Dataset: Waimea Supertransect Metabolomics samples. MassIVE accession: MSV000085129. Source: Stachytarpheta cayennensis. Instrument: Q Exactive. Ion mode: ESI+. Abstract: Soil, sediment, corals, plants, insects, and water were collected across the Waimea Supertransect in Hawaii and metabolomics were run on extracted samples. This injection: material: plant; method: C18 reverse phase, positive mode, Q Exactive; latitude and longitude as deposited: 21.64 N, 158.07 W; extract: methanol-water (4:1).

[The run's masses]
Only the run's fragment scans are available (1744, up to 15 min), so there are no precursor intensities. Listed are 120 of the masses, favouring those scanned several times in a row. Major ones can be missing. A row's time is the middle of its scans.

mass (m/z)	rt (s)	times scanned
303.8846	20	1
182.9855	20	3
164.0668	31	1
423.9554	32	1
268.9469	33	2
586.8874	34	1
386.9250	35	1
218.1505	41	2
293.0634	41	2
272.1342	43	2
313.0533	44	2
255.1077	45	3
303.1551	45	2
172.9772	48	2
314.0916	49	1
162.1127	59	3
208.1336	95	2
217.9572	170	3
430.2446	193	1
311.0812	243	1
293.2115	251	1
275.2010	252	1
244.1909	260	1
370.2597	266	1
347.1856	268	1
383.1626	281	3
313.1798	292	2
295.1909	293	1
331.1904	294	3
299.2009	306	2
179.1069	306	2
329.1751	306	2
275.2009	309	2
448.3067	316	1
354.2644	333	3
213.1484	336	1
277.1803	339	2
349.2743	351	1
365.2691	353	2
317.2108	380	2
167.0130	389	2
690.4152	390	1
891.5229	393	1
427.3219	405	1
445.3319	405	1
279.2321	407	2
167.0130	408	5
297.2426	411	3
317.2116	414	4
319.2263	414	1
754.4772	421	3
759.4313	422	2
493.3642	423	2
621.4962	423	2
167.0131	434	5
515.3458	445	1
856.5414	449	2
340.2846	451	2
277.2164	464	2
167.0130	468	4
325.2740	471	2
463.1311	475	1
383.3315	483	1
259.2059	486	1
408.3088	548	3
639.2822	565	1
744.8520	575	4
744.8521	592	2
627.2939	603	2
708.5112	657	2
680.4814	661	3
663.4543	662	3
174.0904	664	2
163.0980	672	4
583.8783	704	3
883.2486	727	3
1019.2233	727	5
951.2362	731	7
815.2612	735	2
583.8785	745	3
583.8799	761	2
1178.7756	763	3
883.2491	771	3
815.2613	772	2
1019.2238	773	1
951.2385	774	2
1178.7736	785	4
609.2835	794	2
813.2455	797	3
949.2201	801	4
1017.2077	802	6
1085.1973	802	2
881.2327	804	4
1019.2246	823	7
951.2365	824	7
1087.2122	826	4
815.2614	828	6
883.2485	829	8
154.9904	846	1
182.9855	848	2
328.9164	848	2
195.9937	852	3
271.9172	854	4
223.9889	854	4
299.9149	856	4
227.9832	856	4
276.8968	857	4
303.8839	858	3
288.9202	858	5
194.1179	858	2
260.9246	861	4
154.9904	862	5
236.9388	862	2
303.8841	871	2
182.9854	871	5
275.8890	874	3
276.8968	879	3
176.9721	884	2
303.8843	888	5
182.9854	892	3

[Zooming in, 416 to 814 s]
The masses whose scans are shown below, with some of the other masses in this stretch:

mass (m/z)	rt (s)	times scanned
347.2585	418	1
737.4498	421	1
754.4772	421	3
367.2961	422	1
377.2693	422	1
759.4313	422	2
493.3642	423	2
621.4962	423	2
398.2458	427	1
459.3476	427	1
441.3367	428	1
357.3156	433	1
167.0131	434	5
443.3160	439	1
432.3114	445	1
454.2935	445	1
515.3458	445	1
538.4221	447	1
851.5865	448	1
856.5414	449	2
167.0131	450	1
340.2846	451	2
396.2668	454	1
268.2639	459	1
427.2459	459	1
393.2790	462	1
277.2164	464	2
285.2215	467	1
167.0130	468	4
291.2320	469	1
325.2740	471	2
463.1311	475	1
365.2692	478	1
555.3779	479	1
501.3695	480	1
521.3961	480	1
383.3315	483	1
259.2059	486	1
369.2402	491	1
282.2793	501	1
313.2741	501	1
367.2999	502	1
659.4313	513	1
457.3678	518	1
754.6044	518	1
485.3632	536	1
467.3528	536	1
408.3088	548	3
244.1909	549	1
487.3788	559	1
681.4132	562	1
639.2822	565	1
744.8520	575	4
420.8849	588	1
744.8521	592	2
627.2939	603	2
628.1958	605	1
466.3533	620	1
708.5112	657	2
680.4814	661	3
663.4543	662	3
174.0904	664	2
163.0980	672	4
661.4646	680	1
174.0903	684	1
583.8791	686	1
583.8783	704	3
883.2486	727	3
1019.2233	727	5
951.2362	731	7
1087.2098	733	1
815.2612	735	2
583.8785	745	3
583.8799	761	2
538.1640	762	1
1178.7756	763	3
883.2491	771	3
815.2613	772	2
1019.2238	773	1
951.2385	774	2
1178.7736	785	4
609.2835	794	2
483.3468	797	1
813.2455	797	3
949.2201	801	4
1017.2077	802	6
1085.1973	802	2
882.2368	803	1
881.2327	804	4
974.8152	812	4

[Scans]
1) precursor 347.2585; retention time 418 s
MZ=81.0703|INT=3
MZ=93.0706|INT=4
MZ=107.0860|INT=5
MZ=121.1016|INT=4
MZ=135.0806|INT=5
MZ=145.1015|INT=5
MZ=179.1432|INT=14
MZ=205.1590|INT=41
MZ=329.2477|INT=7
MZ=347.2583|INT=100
Ion formula C22H35O3+; adduct and structure open.
Fragment ions:
- 81.0703 C6H9+
- 93.0706 C7H9+
- 107.0860 C8H11+
- 121.1016 C9H13+
- 135.0806 C9H11O+
- 145.1015 C11H13+
- 179.1432 C12H19O+
- 205.1590 C14H21O+
- 329.2477 C22H33O2+ (loss of H2O)
- 347.2583 precursor

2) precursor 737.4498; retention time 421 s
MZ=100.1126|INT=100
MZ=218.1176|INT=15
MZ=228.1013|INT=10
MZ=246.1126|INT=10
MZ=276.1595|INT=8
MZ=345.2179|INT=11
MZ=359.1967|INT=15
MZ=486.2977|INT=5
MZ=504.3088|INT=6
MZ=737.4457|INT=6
Tentatively hantupeptin A, C#CCCCC1OC(=O)C(C(C)C)N(C)C(=O)C2CCCN2C(=O)C(Cc2ccccc2)OC(=O)C(C(C)CC)N(C)C(=O)C(C(C)C)NC(=O)C1C or a related isomer (C41H60N4O8, [M+H]+).
Fragment ions:
- 100.1126 C6H14N+
- 218.1176 C13H16NO2+
- 228.1013 C12H12N4O+•
- 246.1126 C14H16NO3+
- 345.2179 C20H29N2O3+
- 359.1967 C20H27N2O4+
- 486.2977 C27H40N3O5+
- 504.3088 C27H42N3O6+
- 737.4457 precursor
Candidates for C41H60N4O8 [M+H]+, with the chance of each:
- hantupeptin A, C#CCCCC1OC(=O)C(C(C)C)N(C)C(=O)C2CCCN2C(=O)C(Cc2ccccc2)OC(=O)C(C(C)CC)N(C)C(=O)C(C(C)C)NC(=O)C1C 0.31
- Tiahuramide A, C#CCCCC1OC(=O)C(C(C)CC)N(C)C(=O)C2CCCN2C(=O)C(Cc2ccccc2)OC(=O)C(C(C)C)N(C)C(=O)C(C(C)C)N=C(O)C1C 0.03
- something else 0.66

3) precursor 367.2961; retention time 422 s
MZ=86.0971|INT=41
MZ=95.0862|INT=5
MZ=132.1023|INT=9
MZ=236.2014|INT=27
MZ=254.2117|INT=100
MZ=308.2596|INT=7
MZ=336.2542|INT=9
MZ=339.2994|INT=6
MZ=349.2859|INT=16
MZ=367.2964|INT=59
Ion formula C21H39N2O3+; adduct and structure open.
Fragment ions:
- 86.0971 C5H12N+
- 95.0862 C7H11+
- 132.1023 C6H14NO2+
- 236.2014 C15H26NO+
- 254.2117 C15H28NO2+
- 308.2596 C19H34NO2+ (loss of C2H5NO)
- 336.2542 C20H34NO3+ (loss of CH5N)
- 349.2859 C21H37N2O2+ (loss of H2O)
- 367.2964 precursor

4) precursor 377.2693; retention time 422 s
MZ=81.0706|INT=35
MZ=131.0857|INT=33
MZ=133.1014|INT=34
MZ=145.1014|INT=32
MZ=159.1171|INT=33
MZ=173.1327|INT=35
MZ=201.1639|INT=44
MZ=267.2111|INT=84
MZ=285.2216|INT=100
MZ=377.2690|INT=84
Ion formula C23H37O4+; adduct and structure open.
Fragment ions:
- 81.0706 C6H9+
- 131.0857 C10H11+
- 133.1014 C10H13+
- 145.1014 C11H13+
- 159.1171 C12H15+
- 173.1327 C13H17+
- 201.1639 C15H21+
- 267.2111 C20H27+
- 285.2216 C20H29O+ (loss of C3H8O3)
- 377.2690 precursor

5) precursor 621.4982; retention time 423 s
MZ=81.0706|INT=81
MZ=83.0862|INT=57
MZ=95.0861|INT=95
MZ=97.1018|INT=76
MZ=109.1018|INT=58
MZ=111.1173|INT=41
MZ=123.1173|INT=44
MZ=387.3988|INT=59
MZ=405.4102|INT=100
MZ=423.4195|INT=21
C34H69O9+; most likely C34H68O9 as [M+H]+. No structure assigned.
Fragment ions:
- 81.0706 C6H9+
- 83.0862 C6H11+
- 95.0861 C7H11+
- 97.1018 C7H13+
- 109.1018 C8H13+
- 111.1173 C8H15+
- 123.1173 C9H15+
Candidates for C34H68O9 [M+H]+, with the chance of each:
- CC(O)CC(O)CCCCCCCCCCCCCCCCCCCCCC(O)CCOC1OC(CO)C(O)C(O)C1O 0.52
- something else 0.48

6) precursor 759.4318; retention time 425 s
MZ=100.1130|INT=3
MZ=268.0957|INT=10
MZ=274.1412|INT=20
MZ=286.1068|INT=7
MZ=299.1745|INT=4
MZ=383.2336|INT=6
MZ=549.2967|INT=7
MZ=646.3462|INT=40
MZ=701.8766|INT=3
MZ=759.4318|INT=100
Comes out with scan 2, and the two masses fit one molecule, C41H60N4O8, as [M+H]+ there and [M+Na]+ here. Tentatively hantupeptin A, C#CCCCC1OC(=O)C(C(C)C)N(C)C(=O)C2CCCN2C(=O)C(Cc2ccccc2)OC(=O)C(C(C)CC)N(C)C(=O)C(C(C)C)NC(=O)C1C or a related isomer (C41H60N4O8, [M+Na]+).
Fragment ions:
- 100.1130 C6H14N+
- 268.0957 C14H15NNaO3+
- 274.1412 C11H20N3O5+
- 286.1068 C14H17NNaO4+
- 299.1745 C16H24N2NaO2+
- 646.3462 C35H49N3NaO7+
- 759.4318 precursor
Candidates for C41H60N4O8 [M+Na]+, with the chance of each:
- hantupeptin A, C#CCCCC1OC(=O)C(C(C)C)N(C)C(=O)C2CCCN2C(=O)C(Cc2ccccc2)OC(=O)C(C(C)CC)N(C)C(=O)C(C(C)C)NC(=O)C1C 0.41
- something else 0.59

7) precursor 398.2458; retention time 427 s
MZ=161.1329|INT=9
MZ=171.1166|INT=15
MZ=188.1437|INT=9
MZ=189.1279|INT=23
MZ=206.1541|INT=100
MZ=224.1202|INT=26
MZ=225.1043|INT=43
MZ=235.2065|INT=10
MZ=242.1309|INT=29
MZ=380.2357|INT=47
C22H37ClNO3+; most likely C22H36ClNO3 as [M+H]+. No structure assigned.
Fragment ions:
- 161.1329 C12H17+
- 171.1166 C13H15+
- 188.1437 C13H18N+
- 189.1279 C13H17O+
- 206.1541 C13H20NO+
- 224.1202 C13H19ClN+
- 225.1043 C13H18ClO+
- 235.2065 C16H27O+
- 242.1309 C13H21ClNO+
- 380.2357 C22H35ClNO2+ (loss of H2O)
Candidates for C22H36ClNO3 [M+H]+, with the chance of each:
- Luquilloamide E, CC1CC(C)(C)C(=O)C(C(=CCl)CCNC(=O)CCC=CC(C)(C)C)C1O 0.46
- something else 0.54

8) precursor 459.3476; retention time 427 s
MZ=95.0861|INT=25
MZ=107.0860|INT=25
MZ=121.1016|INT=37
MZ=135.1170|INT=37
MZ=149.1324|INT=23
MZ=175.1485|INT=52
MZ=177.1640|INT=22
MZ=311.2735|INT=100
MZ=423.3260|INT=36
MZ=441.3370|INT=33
Ion formula C29H47O4+; adduct and structure open.
Fragment ions:
- 95.0861 C7H11+
- 107.0860 C8H11+
- 121.1016 C9H13+
- 135.1170 C10H15+
- 149.1324 C11H17+
- 175.1485 C13H19+
- 177.1640 C13H21+
- 311.2735 C23H35+
- 423.3260 C29H43O2+ (loss of 2 H2O)
- 441.3370 C29H45O3+ (loss of H2O)

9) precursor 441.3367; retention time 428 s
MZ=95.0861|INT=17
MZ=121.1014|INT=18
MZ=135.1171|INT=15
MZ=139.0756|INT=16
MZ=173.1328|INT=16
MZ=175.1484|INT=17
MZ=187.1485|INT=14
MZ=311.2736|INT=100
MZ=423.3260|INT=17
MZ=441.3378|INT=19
Ion formula C29H45O3+; adduct and structure open.
Fragment ions:
- 95.0861 C7H11+
- 121.1014 C9H13+
- 135.1171 C10H15+
- 139.0756 C8H11O2+
- 173.1328 C13H17+
- 175.1484 C13H19+
- 187.1485 C14H19+
- 311.2736 C23H35+
- 423.3260 C29H43O2+ (loss of H2O)
- 441.3378 precursor

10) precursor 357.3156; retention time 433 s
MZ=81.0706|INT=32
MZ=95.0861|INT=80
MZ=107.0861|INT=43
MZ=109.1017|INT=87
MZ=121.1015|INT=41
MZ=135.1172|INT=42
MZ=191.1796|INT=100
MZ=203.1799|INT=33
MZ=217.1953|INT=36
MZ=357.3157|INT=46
Ion formula C25H41O+; adduct and structure open.
Fragment ions:
- 81.0706 C6H9+
- 95.0861 C7H11+
- 107.0861 C8H11+
- 109.1017 C8H13+
- 121.1015 C9H13+
- 135.1172 C10H15+
- 191.1796 C14H23+
- 203.1799 C15H23+
- 217.1953 C16H25+
- 357.3157 precursor

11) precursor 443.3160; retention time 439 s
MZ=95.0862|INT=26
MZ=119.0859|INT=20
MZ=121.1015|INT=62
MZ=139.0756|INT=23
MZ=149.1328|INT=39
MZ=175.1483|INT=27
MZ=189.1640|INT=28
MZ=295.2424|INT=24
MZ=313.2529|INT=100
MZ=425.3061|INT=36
Ion formula C28H43O4+; adduct and structure open.
Fragment ions:
- 95.0862 C7H11+
- 119.0859 C9H11+
- 121.1015 C9H13+
- 139.0756 C8H11O2+
- 149.1328 C11H17+
- 175.1483 C13H19+
- 189.1640 C14H21+
- 295.2424 C22H31+
- 313.2529 C22H33O+
- 425.3061 C28H41O3+ (loss of H2O)

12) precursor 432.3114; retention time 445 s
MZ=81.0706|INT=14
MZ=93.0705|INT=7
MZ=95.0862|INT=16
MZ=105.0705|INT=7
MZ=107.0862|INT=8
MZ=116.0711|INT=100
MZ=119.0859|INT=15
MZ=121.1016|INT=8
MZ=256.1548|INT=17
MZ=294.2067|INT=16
Ion formula C26H42NO4+; adduct and structure open.
Fragment ions:
- 81.0706 C6H9+
- 93.0705 C7H9+
- 95.0862 C7H11+
- 105.0705 C8H9+
- 107.0862 C8H11+
- 116.0711 C5H10NO2+
- 119.0859 C9H11+
- 121.1016 C9H13+
- 256.1548 C13H22NO4+
- 294.2067 C17H28NO3+

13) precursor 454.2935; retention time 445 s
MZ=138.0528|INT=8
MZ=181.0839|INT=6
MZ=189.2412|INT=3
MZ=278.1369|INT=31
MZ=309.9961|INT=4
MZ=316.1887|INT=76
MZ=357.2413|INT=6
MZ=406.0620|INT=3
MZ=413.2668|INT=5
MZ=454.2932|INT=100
Ion formula C26H41NNaO4+; adduct and structure open. Another ion of the same compound would help confirm this.
Fragment ions:
- 138.0528 C5H9NNaO2+
- 181.0839 C8H14NaO3+
- 278.1369 C13H21NNaO4+
- 316.1887 C17H27NNaO3+
- 357.2413 C21H34NaO3+ (loss of C5H7NO)
- 413.2668 C24H38NaO4+ (loss of C2H3N)
- 454.2932 precursor

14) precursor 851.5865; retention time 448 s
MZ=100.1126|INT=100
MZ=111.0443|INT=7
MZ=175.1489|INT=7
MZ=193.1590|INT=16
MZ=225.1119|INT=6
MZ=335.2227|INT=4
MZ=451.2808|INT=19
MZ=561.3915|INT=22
Tentatively Aurilide B, CCC=C(C)C1OC(=O)C(C)N(C)C(=O)C(C(C)C)NC(=O)CN(C)C(=O)C(C(C)CC)N(C)C(=O)C(C(C)C)NC(=O)C(C(C)CC)OC(=O)C(C)=CCC(O)C1C or a related isomer (C44H75N5O10, [M+NH4]+).
Fragment ions:
- 100.1126 C6H14N+
- 111.0443 C6H7O2+
- 175.1489 C13H19+
- 193.1590 C13H21O+
- 335.2227 C20H31O4+
- 561.3915 C32H53N2O6+

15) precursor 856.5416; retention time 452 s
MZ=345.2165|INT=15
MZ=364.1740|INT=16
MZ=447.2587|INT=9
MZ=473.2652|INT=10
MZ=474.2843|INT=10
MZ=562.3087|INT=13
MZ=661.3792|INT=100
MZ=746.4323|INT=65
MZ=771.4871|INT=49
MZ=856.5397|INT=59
Comes out with scan 14, and together they fit one molecule, C44H75N5O10, as [M+NH4]+ there and [M+Na]+ here. [M+Na]+ of C44H75N5O10; probably Aurilide B, CCC=C(C)C1OC(=O)C(C)N(C)C(=O)C(C(C)C)NC(=O)CN(C)C(=O)C(C(C)CC)N(C)C(=O)C(C(C)C)NC(=O)C(C(C)CC)OC(=O)C(C)=CCC(O)C1C or a near isomer. Likely class: Peptidomimetics. Another ion of the same compound would help confirm this.
Fragment ions:
- 345.2165 C18H30N2NaO3+
- 661.3792 C32H54N4NaO9+
- 746.4323 C36H61N5NaO10+
- 856.5397 precursor

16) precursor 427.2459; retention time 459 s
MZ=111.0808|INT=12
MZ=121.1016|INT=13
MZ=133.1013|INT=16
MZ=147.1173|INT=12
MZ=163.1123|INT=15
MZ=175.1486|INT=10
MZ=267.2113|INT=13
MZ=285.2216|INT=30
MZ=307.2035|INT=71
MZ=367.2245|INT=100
C24H36NaO5+; most likely C24H36O5 as [M+Na]+. No structure assigned.
Fragment ions:
- 111.0808 C7H11O+
- 121.1016 C9H13+
- 133.1013 C10H13+
- 147.1173 C11H15+
- 163.1123 C11H15O+
- 175.1486 C13H19+
- 267.2113 C20H27+
- 285.2216 C20H29O+
- 307.2035 C20H28NaO+
- 367.2245 C22H32NaO3+ (loss of C2H4O2)

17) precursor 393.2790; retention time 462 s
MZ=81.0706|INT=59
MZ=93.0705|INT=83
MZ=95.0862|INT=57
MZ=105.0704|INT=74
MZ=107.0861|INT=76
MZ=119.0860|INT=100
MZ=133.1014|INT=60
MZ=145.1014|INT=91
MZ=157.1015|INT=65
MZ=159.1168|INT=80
C27H37O2+; most likely C27H36O2 as [M+H]+. No structure assigned.
Fragment ions:
- 81.0706 C6H9+
- 93.0705 C7H9+
- 95.0862 C7H11+
- 105.0704 C8H9+
- 107.0861 C8H11+
- 119.0860 C9H11+
- 133.1014 C10H13+
- 145.1014 C11H13+
- 157.1015 C12H13+
- 159.1168 C12H15+
Candidates for C27H36O2 [M+H]+, with the chance of each:
- 3-hydroxy-10'-apo-alpha-carotenal, CC(C=CC=O)=CC=CC=C(C)C=CC=C(C)C=CC1C(C)=CC(O)CC1(C)C 0.37
- something else 0.63

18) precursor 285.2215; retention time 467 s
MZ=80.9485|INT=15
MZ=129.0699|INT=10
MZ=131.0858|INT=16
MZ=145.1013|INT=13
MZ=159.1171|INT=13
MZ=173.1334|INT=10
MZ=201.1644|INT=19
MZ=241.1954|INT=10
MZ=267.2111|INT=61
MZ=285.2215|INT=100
Ion formula C20H29O+; adduct and structure open.
Fragment ions:
- 129.0699 C10H9+
- 131.0858 C10H11+
- 145.1013 C11H13+
- 159.1171 C12H15+
- 173.1334 C13H17+
- 201.1644 C15H21+ (loss of C5H8O)
- 241.1954 C18H25+ (loss of C2H4O)
- 267.2111 C20H27+ (loss of H2O)
- 285.2215 precursor

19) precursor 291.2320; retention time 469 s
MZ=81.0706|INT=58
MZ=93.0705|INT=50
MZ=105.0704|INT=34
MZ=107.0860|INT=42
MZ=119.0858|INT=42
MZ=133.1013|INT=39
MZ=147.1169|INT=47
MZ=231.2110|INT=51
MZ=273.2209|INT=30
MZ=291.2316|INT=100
Ion formula C19H31O2+; adduct and structure open.
Fragment ions:
- 81.0706 C6H9+
- 93.0705 C7H9+
- 105.0704 C8H9+
- 107.0860 C8H11+
- 119.0858 C9H11+
- 133.1013 C10H13+
- 147.1169 C11H15+
- 231.2110 C17H27+ (loss of C2H4O2)
- 291.2316 precursor

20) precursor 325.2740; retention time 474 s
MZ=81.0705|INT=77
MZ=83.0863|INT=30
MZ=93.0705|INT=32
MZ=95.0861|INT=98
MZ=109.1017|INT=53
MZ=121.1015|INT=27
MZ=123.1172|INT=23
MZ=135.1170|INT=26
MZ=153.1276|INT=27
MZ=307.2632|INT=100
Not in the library, but it fragments like FA 20:2 offset by +15.9949 = +O. 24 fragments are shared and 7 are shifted. Likely C20H36O3, observed as [M+H]+. Suggests an extra oxygen (hydroxylated or oxidized form). The link is tentative.
Fragment ions:
- 81.0705 C6H9+
- 83.0863 C6H11+
- 93.0705 C7H9+
- 95.0861 C7H11+
- 109.1017 C8H13+
- 121.1015 C9H13+
- 123.1172 C9H15+
- 135.1170 C10H15+
- 153.1276 C10H17O+
- 307.2632 C20H35O2+ (loss of H2O)

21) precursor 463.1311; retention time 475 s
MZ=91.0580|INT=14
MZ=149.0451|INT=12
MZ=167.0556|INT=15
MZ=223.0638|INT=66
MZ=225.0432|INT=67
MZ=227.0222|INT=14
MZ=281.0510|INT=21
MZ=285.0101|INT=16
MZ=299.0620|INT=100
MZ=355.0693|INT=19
Level 2: C23H25F3N2O5S | [M+H-2H2O]+ | CC1CN(c2ccc(OC(F)(F)F)cc2)CC(C)N1S(=O)(=O)c1cccc2c1CC(C(=O)O)C2.
Fragment ions:
- 91.0580 C4H11S+
- 281.0510 C16H11NO2S+•
- 299.0620 C16H13NO3S+•
- 355.0693 C19H10F3N2O2+

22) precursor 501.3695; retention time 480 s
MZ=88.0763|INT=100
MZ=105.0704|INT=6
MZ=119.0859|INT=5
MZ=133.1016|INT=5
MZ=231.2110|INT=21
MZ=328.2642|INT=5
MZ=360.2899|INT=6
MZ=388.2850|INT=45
Ranked ion formulas (unconfirmed): C30H49N2O4+ 0.76. If C30H49N2O4+: assigned product ions: 388.2850 C24H38NO3+, 360.2899 C23H38NO2+, 328.2642 C22H34NO+, 231.2110 C17H27+, 133.1016 C10H13+, 119.0859 C9H11+, 105.0704 C8H9+, 88.0763 C4H10NO+. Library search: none.

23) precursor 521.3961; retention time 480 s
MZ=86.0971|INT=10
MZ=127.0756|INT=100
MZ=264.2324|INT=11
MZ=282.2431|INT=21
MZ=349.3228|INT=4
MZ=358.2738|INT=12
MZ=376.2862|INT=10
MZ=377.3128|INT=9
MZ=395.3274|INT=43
Ranked ion formulas (unconfirmed): C30H53N2O5+ 0.79. If right, neutral C30H52N2O5, [M+H]+. If C30H53N2O5+: assigned ions: 395.3274 C23H43N2O3+, 376.2862 C23H38NO3+, 349.3228 C22H41N2O+, 282.2431 C17H32NO2+, 264.2324 C17H30NO+, 127.0756 C7H11O2+, 86.0971 C5H12N+. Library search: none.

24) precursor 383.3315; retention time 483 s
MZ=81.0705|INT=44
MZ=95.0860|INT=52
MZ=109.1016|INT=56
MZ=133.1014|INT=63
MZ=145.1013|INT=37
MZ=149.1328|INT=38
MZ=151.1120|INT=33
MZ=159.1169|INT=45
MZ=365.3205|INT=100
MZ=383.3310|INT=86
Ion formula C27H43O+; adduct and structure open.
Fragment ions:
- 81.0705 C6H9+
- 95.0860 C7H11+
- 109.1016 C8H13+
- 133.1014 C10H13+
- 145.1013 C11H13+
- 149.1328 C11H17+
- 151.1120 C10H15O+
- 159.1169 C12H15+
- 365.3205 C27H41+ (loss of H2O)
- 383.3310 precursor

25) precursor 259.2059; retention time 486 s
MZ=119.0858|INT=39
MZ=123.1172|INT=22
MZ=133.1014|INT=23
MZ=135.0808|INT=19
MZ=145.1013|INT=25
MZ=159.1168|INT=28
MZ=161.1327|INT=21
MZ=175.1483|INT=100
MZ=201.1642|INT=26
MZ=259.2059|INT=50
Ion formula C18H27O+; adduct and structure open.
Fragment ions:
- 119.0858 C9H11+
- 123.1172 C9H15+
- 133.1014 C10H13+
- 135.0808 C9H11O+
- 145.1013 C11H13+
- 159.1168 C12H15+
- 161.1327 C12H17+ (loss of C6H10O)
- 175.1483 C13H19+ (loss of C5H8O)
- 201.1642 C15H21+ (loss of C3H6O)
- 259.2059 precursor

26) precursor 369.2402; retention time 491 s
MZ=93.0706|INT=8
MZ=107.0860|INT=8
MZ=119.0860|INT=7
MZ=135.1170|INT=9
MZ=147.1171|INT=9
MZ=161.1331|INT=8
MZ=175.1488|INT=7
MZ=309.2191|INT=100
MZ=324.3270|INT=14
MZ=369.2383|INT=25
C22H34NaO3+; most likely C22H34O3 as [M+Na]+. No structure assigned.
Fragment ions:
- 93.0706 C7H9+
- 107.0860 C8H11+
- 119.0860 C9H11+
- 135.1170 C10H15+
- 147.1171 C11H15+
- 161.1331 C12H17+
- 175.1488 C13H19+
- 309.2191 C20H30NaO+ (loss of C2H4O2)
- 369.2383 precursor

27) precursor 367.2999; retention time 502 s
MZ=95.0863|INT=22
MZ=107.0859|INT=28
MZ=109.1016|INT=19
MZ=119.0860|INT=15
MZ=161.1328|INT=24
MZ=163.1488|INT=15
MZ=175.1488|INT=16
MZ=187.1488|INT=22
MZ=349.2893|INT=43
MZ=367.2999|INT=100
Ion formula C26H39O+; adduct and structure open.
Fragment ions:
- 95.0863 C7H11+
- 107.0859 C8H11+
- 109.1016 C8H13+
- 119.0860 C9H11+
- 161.1328 C12H17+
- 163.1488 C12H19+
- 175.1488 C13H19+
- 187.1488 C14H19+
- 349.2893 C26H37+ (loss of H2O)
- 367.2999 precursor

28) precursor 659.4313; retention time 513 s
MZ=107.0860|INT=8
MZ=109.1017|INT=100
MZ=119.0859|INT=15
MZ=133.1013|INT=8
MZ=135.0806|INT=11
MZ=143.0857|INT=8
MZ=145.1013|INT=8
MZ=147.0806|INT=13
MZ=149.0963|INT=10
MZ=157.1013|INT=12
[M+H]+, C42H58O6, C12(CC(=O)C(C)=CC=CC(C)=CC=CC=C(C)C=CC=C(C)C=C=C3C(C)(C)CC(OC(C)=O)CC3(C)O)OC1(C)CC(O)CC2(C)C, Fucoxanthin [level 2].
Fragment ions:
- 107.0860 C8H11+
- 109.1017 C8H13+
- 119.0859 C9H11+
- 133.1013 C10H13+
- 135.0806 C9H11O+
- 143.0857 C11H11+
- 145.1013 C11H13+
- 147.0806 C10H11O+
- 149.0963 C10H13O+
- 157.1013 C12H13+

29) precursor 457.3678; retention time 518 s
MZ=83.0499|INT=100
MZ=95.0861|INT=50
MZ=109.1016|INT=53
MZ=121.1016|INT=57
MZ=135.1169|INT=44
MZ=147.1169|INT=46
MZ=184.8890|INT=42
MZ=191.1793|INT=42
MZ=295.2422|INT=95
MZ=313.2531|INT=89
C30H49O3+; most likely C30H48O3 as [M+H]+. No structure assigned.
Fragment ions:
- 83.0499 C5H7O+
- 95.0861 C7H11+
- 109.1016 C8H13+
- 121.1016 C9H13+
- 135.1169 C10H15+
- 147.1169 C11H15+
- 191.1793 C14H23+
- 295.2422 C22H31+
- 313.2531 C22H33O+
Candidates for C30H48O3 [M+H]+, with the chance of each:
- Perviridisinol A, CC(C)=CC(=O)C(O)C(C)C1CCC2(C)C3CCC4C(C)(C)C(O)CCC45CC35CCC12C 0.07
- 3beta,22S-dihydroxytirucalla-7,24-dien-23-one, CC(C)=CC(=O)C(O)C(C)C1CCC2(C)C3=CCC4C(C)(C)C(O)CCC4(C)C3CCC12C 0.06
- something else 0.87

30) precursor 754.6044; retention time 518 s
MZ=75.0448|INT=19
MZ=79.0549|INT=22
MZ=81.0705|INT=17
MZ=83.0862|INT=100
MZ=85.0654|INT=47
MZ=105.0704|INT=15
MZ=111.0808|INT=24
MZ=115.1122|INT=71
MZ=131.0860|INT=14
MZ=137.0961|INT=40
Ranked ion formulas (unconfirmed): C40H84NO11+ 0.76. If C40H84NO11+: fragment formulas: 137.0961 C9H13O+, 131.0860 C10H11+, 115.1122 C7H15O+, 111.0808 C7H11O+, 105.0704 C8H9+, 85.0654 C5H9O+, 83.0862 C6H11+, 81.0705 C6H9+, 79.0549 C6H7+, 75.0448 C3H7O2+. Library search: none.

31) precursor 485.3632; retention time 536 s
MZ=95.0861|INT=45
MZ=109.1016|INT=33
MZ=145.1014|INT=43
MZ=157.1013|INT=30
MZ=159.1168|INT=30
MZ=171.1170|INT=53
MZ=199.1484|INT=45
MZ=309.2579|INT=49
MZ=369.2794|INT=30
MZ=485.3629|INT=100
Ion formula C31H49O4+; adduct and structure open.
Fragment ions:
- 95.0861 C7H11+
- 109.1016 C8H13+
- 145.1014 C11H13+
- 157.1013 C12H13+
- 159.1168 C12H15+
- 171.1170 C13H15+
- 199.1484 C15H19+
- 309.2579 C23H33+
- 369.2794 C25H37O2+
- 485.3629 precursor

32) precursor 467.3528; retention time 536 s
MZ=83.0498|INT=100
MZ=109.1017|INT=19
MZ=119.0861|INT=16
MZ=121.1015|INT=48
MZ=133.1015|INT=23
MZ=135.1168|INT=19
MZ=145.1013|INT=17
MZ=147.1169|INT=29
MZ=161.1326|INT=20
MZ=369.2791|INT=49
Ion formula C31H47O3+; adduct and structure open.
Fragment ions:
- 83.0498 C5H7O+
- 109.1017 C8H13+
- 119.0861 C9H11+
- 121.1015 C9H13+
- 133.1015 C10H13+
- 135.1168 C10H15+
- 145.1013 C11H13+
- 147.1169 C11H15+
- 161.1326 C12H17+
- 369.2791 C25H37O2+ (loss of C6H10O)

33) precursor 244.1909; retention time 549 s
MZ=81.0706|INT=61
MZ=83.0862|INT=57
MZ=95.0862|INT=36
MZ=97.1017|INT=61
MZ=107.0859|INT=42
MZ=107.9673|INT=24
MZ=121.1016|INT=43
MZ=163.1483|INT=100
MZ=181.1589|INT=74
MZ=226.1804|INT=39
Ion formula C13H26NO3+; adduct and structure open.
Fragment ions:
- 81.0706 C6H9+
- 83.0862 C6H11+
- 95.0862 C7H11+
- 97.1017 C7H13+
- 107.0859 C8H11+
- 121.1016 C9H13+
- 163.1483 C12H19+
- 181.1589 C12H21O+ (loss of CH5NO2)
- 226.1804 C13H24NO2+ (loss of H2O)

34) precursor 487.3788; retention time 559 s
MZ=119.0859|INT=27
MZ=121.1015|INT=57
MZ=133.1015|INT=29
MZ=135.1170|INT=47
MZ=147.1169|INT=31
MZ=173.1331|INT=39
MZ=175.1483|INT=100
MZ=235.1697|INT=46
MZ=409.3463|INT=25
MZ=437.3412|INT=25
Ion formula C31H51O4+; adduct and structure open.
Fragment ions:
- 119.0859 C9H11+
- 121.1015 C9H13+
- 133.1015 C10H13+
- 135.1170 C10H15+
- 147.1169 C11H15+
- 173.1331 C13H17+
- 175.1483 C13H19+
- 235.1697 C15H23O2+

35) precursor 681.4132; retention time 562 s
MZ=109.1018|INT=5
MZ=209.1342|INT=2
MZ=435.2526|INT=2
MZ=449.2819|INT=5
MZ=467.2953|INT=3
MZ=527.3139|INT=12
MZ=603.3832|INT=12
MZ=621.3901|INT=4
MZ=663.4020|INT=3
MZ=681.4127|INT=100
C42H58NaO6+; most likely C42H58O6 as [M+Na]+. No structure assigned. Likely class: Prenol lipids.
Fragment ions:
- 109.1018 C8H13+
- 209.1342 C16H17+
- 435.2526 C26H36NaO4+
- 449.2819 C31H38NaO+
- 527.3139 C33H44NaO4+
- 663.4020 C42H56NaO5+ (loss of H2O)
- 681.4127 precursor

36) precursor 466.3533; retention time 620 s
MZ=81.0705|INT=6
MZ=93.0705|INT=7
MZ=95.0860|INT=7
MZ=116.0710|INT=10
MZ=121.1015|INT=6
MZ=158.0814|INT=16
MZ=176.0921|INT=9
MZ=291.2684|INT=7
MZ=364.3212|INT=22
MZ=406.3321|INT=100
Ion formula C27H48NO5+; adduct and structure open.
Fragment ions:
- 81.0705 C6H9+
- 93.0705 C7H9+
- 95.0860 C7H11+
- 116.0710 C5H10NO2+
- 121.1015 C9H13+
- 158.0814 C7H12NO3+
- 176.0921 C7H14NO4+
- 291.2684 C20H35O+
- 364.3212 C23H42NO2+
- 406.3321 C25H44NO3+ (loss of C2H4O2)

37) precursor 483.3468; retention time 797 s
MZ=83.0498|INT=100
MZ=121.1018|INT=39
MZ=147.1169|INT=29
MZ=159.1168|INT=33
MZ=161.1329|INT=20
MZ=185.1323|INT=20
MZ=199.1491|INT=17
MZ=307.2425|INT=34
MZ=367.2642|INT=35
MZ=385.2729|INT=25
Ion formula C31H47O4+; adduct and structure open.
Fragment ions:
- 83.0498 C5H7O+
- 121.1018 C9H13+
- 147.1169 C11H15+
- 159.1168 C12H15+
- 161.1329 C12H17+
- 185.1323 C14H17+
- 199.1491 C15H19+
- 307.2425 C23H31+
- 367.2642 C25H35O2+

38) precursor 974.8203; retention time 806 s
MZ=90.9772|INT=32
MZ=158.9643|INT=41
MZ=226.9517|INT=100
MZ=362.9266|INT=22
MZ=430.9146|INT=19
Probably not a sample metabolite as such: salt cluster ion, C14H10O24F6Na13+.

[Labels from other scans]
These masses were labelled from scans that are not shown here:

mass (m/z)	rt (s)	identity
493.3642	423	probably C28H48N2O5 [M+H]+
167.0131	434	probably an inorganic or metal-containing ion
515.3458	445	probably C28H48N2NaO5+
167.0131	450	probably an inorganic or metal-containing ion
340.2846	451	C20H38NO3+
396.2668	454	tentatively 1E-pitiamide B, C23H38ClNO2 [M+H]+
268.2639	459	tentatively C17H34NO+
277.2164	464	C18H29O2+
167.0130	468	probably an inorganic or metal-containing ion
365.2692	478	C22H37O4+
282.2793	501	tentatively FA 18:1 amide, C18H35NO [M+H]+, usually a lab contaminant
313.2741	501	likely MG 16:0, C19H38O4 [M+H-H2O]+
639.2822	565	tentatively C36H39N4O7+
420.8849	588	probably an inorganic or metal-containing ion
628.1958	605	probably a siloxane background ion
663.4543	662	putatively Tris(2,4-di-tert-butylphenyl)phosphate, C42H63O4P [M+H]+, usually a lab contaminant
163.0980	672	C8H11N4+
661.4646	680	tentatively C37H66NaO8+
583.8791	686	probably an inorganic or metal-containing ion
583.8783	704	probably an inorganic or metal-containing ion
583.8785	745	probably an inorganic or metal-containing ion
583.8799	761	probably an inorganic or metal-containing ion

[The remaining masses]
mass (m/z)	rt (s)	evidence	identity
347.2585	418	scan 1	C22H35O3+
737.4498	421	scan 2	tentatively hantupeptin A or an isomer, C41H60N4O8 [M+H]+
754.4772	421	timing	probably [M+NH4]+ of the molecule that gives 737.4498 (tentatively hantupeptin A or an isomer)
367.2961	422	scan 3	C21H39N2O3+
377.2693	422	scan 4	C23H37O4+
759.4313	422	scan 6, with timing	probably [M+Na]+ of the molecule that gives 737.4498 (tentatively hantupeptin A or an isomer)
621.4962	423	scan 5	probably C34H68O9 [M+H]+
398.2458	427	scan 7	probably C22H36ClNO3 [M+H]+
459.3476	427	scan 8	C29H47O4+
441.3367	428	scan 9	C29H45O3+
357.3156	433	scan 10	C25H41O+
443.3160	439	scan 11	C28H43O4+
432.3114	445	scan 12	C26H42NO4+
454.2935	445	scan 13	probably C26H41NNaO4+
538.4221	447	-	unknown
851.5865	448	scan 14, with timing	probably [M+NH4]+ of the molecule that gives 856.5414 (likely Aurilide B or an isomer)
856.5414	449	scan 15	likely Aurilide B or an isomer, C44H75N5O10 [M+Na]+
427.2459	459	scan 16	probably C24H36O5 [M+Na]+
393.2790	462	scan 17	probably C27H36O2 [M+H]+
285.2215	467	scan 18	C20H29O+
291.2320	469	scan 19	C19H31O2+
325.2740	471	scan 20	probably C20H36O3 [M+H]+
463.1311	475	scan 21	putatively CC1CN(c2ccc(OC(F)(F)F)cc2)CC(C)N1S(=O)(=O)c1cccc2c1CC(C(=O)O)C2, C23H25F3N2O5S [M+H-2H2O]+
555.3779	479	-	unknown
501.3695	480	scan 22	unknown
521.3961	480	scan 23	unknown
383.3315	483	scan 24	C27H43O+
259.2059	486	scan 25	C18H27O+
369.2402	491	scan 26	probably C22H34O3 [M+Na]+
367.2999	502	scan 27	C26H39O+
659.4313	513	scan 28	putatively Fucoxanthin, C42H58O6 [M+H]+
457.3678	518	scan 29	probably C30H48O3 [M+H]+
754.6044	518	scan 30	unknown
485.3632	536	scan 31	C31H49O4+
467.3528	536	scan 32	C31H47O3+
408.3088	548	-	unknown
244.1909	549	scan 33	C13H26NO3+
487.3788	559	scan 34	C31H51O4+
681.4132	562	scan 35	probably C42H58O6 [M+Na]+
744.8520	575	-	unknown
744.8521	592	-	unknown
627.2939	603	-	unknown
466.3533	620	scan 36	C27H48NO5+
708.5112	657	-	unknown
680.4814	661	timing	probably [M+NH4]+ of the molecule that gives 663.4543 (putatively Tris(2,4-di-tert-butylphenyl)phosphate), usually a lab contaminant
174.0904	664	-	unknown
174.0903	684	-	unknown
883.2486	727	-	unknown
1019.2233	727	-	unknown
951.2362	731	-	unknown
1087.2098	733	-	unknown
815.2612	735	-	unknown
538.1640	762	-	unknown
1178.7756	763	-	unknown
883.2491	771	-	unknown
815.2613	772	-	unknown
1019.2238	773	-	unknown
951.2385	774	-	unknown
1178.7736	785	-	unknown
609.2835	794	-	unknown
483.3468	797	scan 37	C31H47O4+
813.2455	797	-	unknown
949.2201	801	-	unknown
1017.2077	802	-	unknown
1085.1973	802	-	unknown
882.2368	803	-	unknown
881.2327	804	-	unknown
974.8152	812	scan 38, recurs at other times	probably a salt cluster ion (perhaps background, or a peak's tail)

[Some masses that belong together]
- At 421 s, 3 masses probably come from one molecule, tentatively hantupeptin A or an isomer (C41H60N4O8): 737.4498 [M+H]+, 759.4313 [M+Na]+ and 754.4772 [M+NH4]+.
- At 449 s, 2 masses probably come from one molecule, likely Aurilide B or an isomer (C44H75N5O10): 856.5414 [M+Na]+ and 851.5865 [M+NH4]+.
- At 662 s, 2 masses probably come from one molecule, putatively Tris(2,4-di-tert-butylphenyl)phosphate (C42H63O4P), usually a lab contaminant: 663.4543 [M+H]+ and 680.4814 [M+NH4]+.